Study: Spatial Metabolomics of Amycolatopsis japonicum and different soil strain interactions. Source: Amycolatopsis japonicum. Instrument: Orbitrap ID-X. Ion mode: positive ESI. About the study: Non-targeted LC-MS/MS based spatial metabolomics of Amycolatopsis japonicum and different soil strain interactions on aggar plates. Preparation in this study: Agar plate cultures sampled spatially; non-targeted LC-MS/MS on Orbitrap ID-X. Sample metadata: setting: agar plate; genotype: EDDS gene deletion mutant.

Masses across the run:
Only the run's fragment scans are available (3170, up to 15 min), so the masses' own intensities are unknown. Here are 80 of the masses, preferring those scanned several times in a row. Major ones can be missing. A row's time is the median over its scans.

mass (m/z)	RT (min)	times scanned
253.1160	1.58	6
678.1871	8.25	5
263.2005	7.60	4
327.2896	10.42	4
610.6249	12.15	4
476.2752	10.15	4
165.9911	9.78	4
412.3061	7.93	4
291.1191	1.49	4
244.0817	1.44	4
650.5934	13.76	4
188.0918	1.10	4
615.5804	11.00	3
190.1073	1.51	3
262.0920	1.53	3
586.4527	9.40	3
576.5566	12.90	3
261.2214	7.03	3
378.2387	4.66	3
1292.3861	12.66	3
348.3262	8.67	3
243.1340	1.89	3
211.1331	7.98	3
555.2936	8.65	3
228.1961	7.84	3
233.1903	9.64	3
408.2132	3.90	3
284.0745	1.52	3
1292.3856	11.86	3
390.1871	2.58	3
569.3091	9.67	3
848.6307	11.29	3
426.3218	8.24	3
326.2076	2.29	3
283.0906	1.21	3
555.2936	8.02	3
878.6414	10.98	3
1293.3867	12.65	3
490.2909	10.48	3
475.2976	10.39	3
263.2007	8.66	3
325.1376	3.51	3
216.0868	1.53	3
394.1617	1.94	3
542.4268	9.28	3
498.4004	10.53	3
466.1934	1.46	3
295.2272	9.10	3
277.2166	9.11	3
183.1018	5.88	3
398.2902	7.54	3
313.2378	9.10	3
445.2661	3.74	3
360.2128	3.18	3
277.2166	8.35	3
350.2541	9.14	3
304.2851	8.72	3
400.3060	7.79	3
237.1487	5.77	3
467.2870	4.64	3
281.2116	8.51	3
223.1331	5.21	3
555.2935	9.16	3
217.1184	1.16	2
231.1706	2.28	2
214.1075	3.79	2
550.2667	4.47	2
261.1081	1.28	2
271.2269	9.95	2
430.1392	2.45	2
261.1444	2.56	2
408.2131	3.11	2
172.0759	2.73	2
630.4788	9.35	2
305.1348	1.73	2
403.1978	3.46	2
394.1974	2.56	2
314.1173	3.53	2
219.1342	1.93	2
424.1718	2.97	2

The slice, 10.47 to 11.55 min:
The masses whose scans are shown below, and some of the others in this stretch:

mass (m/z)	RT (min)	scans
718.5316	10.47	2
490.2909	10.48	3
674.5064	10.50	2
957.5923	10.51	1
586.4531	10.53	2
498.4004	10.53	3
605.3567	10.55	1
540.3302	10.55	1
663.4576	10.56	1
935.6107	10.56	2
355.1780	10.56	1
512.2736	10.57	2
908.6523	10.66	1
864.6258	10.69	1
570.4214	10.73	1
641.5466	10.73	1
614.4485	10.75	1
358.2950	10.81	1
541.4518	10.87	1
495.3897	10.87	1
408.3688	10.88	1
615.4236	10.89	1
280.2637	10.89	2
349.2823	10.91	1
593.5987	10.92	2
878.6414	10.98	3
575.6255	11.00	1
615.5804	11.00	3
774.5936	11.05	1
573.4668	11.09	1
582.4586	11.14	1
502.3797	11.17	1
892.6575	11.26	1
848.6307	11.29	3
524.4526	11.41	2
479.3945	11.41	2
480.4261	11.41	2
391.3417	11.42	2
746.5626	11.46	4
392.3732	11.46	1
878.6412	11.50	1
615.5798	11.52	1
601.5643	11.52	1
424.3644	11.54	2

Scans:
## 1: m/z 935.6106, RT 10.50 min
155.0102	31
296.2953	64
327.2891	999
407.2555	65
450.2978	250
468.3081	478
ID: The ion is C44H93N2O14P2+. (p = 0.96). Likely class: Glycerophospholipids.
Peak assignments: 296.2953 = C19H38NO+; 327.2891 = C20H39O3+; 407.2555 = C20H40O6P+; 450.2978 = C22H45NO6P+; 468.3081 = C22H47NO7P+

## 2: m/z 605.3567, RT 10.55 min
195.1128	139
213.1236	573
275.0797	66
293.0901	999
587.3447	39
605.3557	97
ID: Tentative formulas, best first: C29H54N2O9P+, score 0.09.

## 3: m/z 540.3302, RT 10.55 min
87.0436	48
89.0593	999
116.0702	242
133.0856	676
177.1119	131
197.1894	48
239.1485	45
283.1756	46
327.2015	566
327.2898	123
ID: Tentative formulas, best first: C25H51NO9P+, score 0.79. Top candidate: [M+H]+ of C25H50NO9P. Assuming C25H51NO9P+: peaks explained: 327.2898 C20H39O3+, 239.1485 C10H23O6+, 197.1894 C13H25O+, 177.1119 C8H17O4+, 133.0856 C6H13O3+, 116.0702 C5H10NO2+, 89.0593 C4H9O2+, 87.0436 C4H7O2+.

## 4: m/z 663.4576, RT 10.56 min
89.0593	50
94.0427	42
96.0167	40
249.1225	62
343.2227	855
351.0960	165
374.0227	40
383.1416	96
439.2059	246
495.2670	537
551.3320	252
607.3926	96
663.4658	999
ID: Neutral losses: C4H8 to 607.3926. Low-mass fragments fit 89.0593 C4H9O2+.

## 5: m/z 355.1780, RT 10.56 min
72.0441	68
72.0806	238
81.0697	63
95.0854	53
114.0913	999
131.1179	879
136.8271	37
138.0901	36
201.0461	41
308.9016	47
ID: Low-mass fragments fit 131.1179 C6H15N2O+, 114.0913 C6H12NO+, 95.0854 C7H11+, 81.0697 C6H9+, 72.0806 C4H10N+, 72.0441 C3H6NO+. Tentative formulas, best first: C17H28N2O4P+, score 0.40; C19H23N4O3+, score 0.15.

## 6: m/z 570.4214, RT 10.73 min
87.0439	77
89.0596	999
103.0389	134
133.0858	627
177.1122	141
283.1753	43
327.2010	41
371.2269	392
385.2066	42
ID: Likely formula C28H56O10 ([M+NH4]+, ion C28H60NO10+). (p = 0.98).
Peak assignments: 87.0439 = C4H7O2+; 89.0596 = C4H9O2+; 103.0389 = C4H7O3+; 133.0858 = C6H13O3+; 177.1122 = C8H17O4+; 283.1753 = C12H27O7+; 327.2010 = C14H31O8+; 371.2269 = C16H35O9+; 385.2066 = C16H33O10+

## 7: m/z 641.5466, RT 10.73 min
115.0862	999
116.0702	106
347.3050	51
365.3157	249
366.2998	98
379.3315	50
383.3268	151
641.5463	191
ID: Likely formula C37H72N2O6 ([M+H]+, ion C37H73N2O6+). (p = 0.90). Likely class: Carboxylic acids and derivatives.
Peak assignments: 115.0862 = C5H11N2O+; 116.0702 = C5H10NO2+; 347.3050 = C22H39N2O+; 365.3157 = C22H41N2O2+; 366.2998 = C22H40NO3+; 379.3315 = C23H43N2O2+; 383.3268 = C22H43N2O3+; 641.5463 = C37H73N2O6+ precursor
Structure candidates for C37H72N2O6 [M+H]+, most likely first: CC(C)CCCCCCCCCCCC(CC(=O)NC(CCCN)C(=O)O)OC(=O)CC(O)CCCCCCCCCC(C)C (in silico): 12%; CC(C)CCCCCCCCCCCC(O)CC(=O)NC(CCCN)C(=O)OC(CCCCCCCCCC(C)C)CC(=O)O (in silico): 4%; something else: 84%

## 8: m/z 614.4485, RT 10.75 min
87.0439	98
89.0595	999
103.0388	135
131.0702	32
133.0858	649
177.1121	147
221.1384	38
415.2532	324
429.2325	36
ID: Likely formula C30H60O11 ([M+NH4]+, ion C30H64NO11+). (p = 0.91). Likely class: Carboxylic acids and derivatives.
Peak assignments: 87.0439 = C4H7O2+; 89.0595 = C4H9O2+; 103.0388 = C4H7O3+; 133.0858 = C6H13O3+; 177.1121 = C8H17O4+; 415.2532 = C18H39O10+
Structure candidates for C30H60O11 [M+NH4]+, most likely first: CCCCCCCCCCCOCCOCCOCCOCCOCCOCCOCCOCCOCCC(=O)O (in silico): 11%; CCCCCCCCCCCC(=O)OCCOCCOCCOCCOCCOCCOCCOCCOCCO: 6%; CCCCCCCCCCCOCCOCCOCCOCCOCCOCCOCCOCCOCC(=O)OC (in silico): 6%; something else: 77%

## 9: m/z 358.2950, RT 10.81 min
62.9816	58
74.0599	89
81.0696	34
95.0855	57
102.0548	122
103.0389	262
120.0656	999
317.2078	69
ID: Formula C20H39NO4, ion [M+H]+. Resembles Thr-C16:0 (CCCCCCCCCCCCCCCC(=O)NC(C(=O)O)C(C)O) but not peak for peak; possibly an isomer. Could also be CCCCCCCCCCCCCCCC(=O)NC(CCO)C(=O)O.
Peak assignments: 74.0599 = C3H8NO+; 81.0696 = C6H9+; 95.0855 = C7H11+; 102.0548 = C4H8NO2+; 120.0656 = C4H10NO3+

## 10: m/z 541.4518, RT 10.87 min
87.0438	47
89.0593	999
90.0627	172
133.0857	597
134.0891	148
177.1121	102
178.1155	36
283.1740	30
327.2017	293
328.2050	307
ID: Likely formula C28H58O8 ([M+NH4]+, ion C28H62NO8+). What was isolated is the M+1 isotope of that ion. (p = 0.80)

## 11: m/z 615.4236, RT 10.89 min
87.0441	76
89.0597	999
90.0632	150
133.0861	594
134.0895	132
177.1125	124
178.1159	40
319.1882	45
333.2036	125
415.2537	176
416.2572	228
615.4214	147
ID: Low-mass fragments fit 133.0861 C6H13O3+, 89.0597 C4H9O2+, 87.0441 C4H7O2+.

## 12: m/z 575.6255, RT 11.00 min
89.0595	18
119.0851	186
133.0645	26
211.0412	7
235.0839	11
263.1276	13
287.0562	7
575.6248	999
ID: Low-mass fragments fit 119.0851 C9H11+, 89.0595 C4H9O2+. Tentative formulas, best first: C39H79N2+, score 0.10.

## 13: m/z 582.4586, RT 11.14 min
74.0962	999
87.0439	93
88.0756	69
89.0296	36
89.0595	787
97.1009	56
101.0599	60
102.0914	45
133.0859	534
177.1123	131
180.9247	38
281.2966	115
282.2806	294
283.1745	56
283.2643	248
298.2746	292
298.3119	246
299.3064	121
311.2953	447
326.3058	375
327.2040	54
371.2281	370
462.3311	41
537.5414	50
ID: Best ion formula, uncertain: C30H64NO9+. The call may need more than this one scan. (p = 0.62).
Peak assignments: 87.0439 = C4H7O2+; 89.0595 = C4H9O2+; 97.1009 = C7H13+; 101.0599 = C5H9O2+; 133.0859 = C6H13O3+; 177.1123 = C8H17O4+; 283.1745 = C12H27O7+; 298.2746 = C18H36NO2+; 311.2953 = C20H39O2+; 371.2281 = C16H35O9+

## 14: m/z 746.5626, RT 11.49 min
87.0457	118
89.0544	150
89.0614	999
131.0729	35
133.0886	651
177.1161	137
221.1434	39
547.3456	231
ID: Best ion formula, uncertain: C37H80NO13+. Much of the strong signal is not assigned to this ion.

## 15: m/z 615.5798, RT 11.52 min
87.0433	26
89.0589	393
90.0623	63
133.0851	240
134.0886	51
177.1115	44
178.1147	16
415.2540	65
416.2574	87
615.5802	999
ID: [M+Na]+ of C38H76N2O2; probably CCCCCCCCCCCCCCCCCC(=O)NCCNC(=O)CCCCCCCCCCCCCCCCC or a near isomer. (p = 0.71). Likely class: Fatty Acyls. This ion alone may not settle the call.
Peak assignments: 87.0433 = C4H7O2+; 615.5802 = C38H76N2NaO2+ precursor

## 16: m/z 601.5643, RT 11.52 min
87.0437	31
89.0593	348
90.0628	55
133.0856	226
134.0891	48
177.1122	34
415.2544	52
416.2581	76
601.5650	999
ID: Likely formula C37H74N2O2 ([M+Na]+, ion C37H74N2NaO2+). This ion alone may not settle the call. (p = 0.75).
Peak assignments: 87.0437 = C4H7O2+; 601.5650 = C37H74N2NaO2+ precursor

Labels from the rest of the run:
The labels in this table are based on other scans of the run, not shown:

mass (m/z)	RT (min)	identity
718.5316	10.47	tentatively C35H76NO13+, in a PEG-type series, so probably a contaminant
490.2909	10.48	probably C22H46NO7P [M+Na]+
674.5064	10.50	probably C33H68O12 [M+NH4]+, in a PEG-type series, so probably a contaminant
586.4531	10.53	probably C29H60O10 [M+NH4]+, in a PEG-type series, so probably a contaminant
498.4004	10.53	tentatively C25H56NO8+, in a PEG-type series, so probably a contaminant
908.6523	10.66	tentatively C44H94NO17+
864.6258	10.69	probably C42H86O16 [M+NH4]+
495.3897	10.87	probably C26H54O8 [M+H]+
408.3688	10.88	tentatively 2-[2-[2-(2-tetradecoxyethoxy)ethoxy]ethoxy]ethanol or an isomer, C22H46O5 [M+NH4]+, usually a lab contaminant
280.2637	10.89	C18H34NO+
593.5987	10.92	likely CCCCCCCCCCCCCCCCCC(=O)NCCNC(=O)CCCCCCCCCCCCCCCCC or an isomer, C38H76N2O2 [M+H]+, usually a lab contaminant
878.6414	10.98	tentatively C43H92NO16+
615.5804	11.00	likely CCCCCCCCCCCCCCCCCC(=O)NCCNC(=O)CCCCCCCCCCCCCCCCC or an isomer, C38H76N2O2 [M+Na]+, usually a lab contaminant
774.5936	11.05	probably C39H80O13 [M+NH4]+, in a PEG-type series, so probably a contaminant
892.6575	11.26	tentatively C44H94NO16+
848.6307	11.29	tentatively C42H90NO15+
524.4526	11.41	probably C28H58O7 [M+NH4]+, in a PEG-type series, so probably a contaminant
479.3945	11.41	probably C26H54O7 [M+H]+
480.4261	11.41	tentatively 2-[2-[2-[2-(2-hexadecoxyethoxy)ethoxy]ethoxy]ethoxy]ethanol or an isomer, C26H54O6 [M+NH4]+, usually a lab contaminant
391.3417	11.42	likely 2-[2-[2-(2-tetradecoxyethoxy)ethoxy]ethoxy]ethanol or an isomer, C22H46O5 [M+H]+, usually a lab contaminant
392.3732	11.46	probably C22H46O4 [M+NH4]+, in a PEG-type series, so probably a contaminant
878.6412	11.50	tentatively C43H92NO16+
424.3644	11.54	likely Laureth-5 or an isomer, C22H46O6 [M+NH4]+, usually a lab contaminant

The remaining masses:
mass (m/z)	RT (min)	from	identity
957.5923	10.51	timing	probably [2M+Na]+ of the molecule that gives 490.2909 (C22H46NO7P)
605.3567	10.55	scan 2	unassigned
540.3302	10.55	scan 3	unassigned
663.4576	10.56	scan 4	unassigned
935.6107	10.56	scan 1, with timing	probably [2M+H]+ of the molecule that gives 490.2909 (C22H46NO7P)
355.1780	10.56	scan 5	unassigned
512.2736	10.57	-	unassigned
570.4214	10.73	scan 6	probably C28H56O10 [M+NH4]+
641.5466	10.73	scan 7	probably C37H72N2O6 [M+H]+
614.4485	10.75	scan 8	probably C30H60O11 [M+NH4]+
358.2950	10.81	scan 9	tentatively Thr-C16:0 or an isomer, C20H39NO4 [M+H]+
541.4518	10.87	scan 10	perhaps an isotope peak of C28H62NO8+
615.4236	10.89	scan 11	unassigned
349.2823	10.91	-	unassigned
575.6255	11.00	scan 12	unassigned
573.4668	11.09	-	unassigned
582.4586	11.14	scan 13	tentatively C30H64NO9+
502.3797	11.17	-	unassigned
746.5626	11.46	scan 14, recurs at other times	tentatively C37H80NO13+ (the spectrum may be mixed) (perhaps background, or a peak's tail)
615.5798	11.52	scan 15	likely CCCCCCCCCCCCCCCCCC(=O)NCCNC(=O)CCCCCCCCCCCCCCCCC or an isomer, C38H76N2O2 [M+Na]+, usually a lab contaminant
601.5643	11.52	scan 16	probably C37H74N2O2 [M+Na]+

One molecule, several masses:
- At 10.48 min, 3 masses probably come from one molecule, C22H46NO7P: 490.2909 [M+Na]+, 935.6107 [2M+H]+ and 957.5923 [2M+Na]+.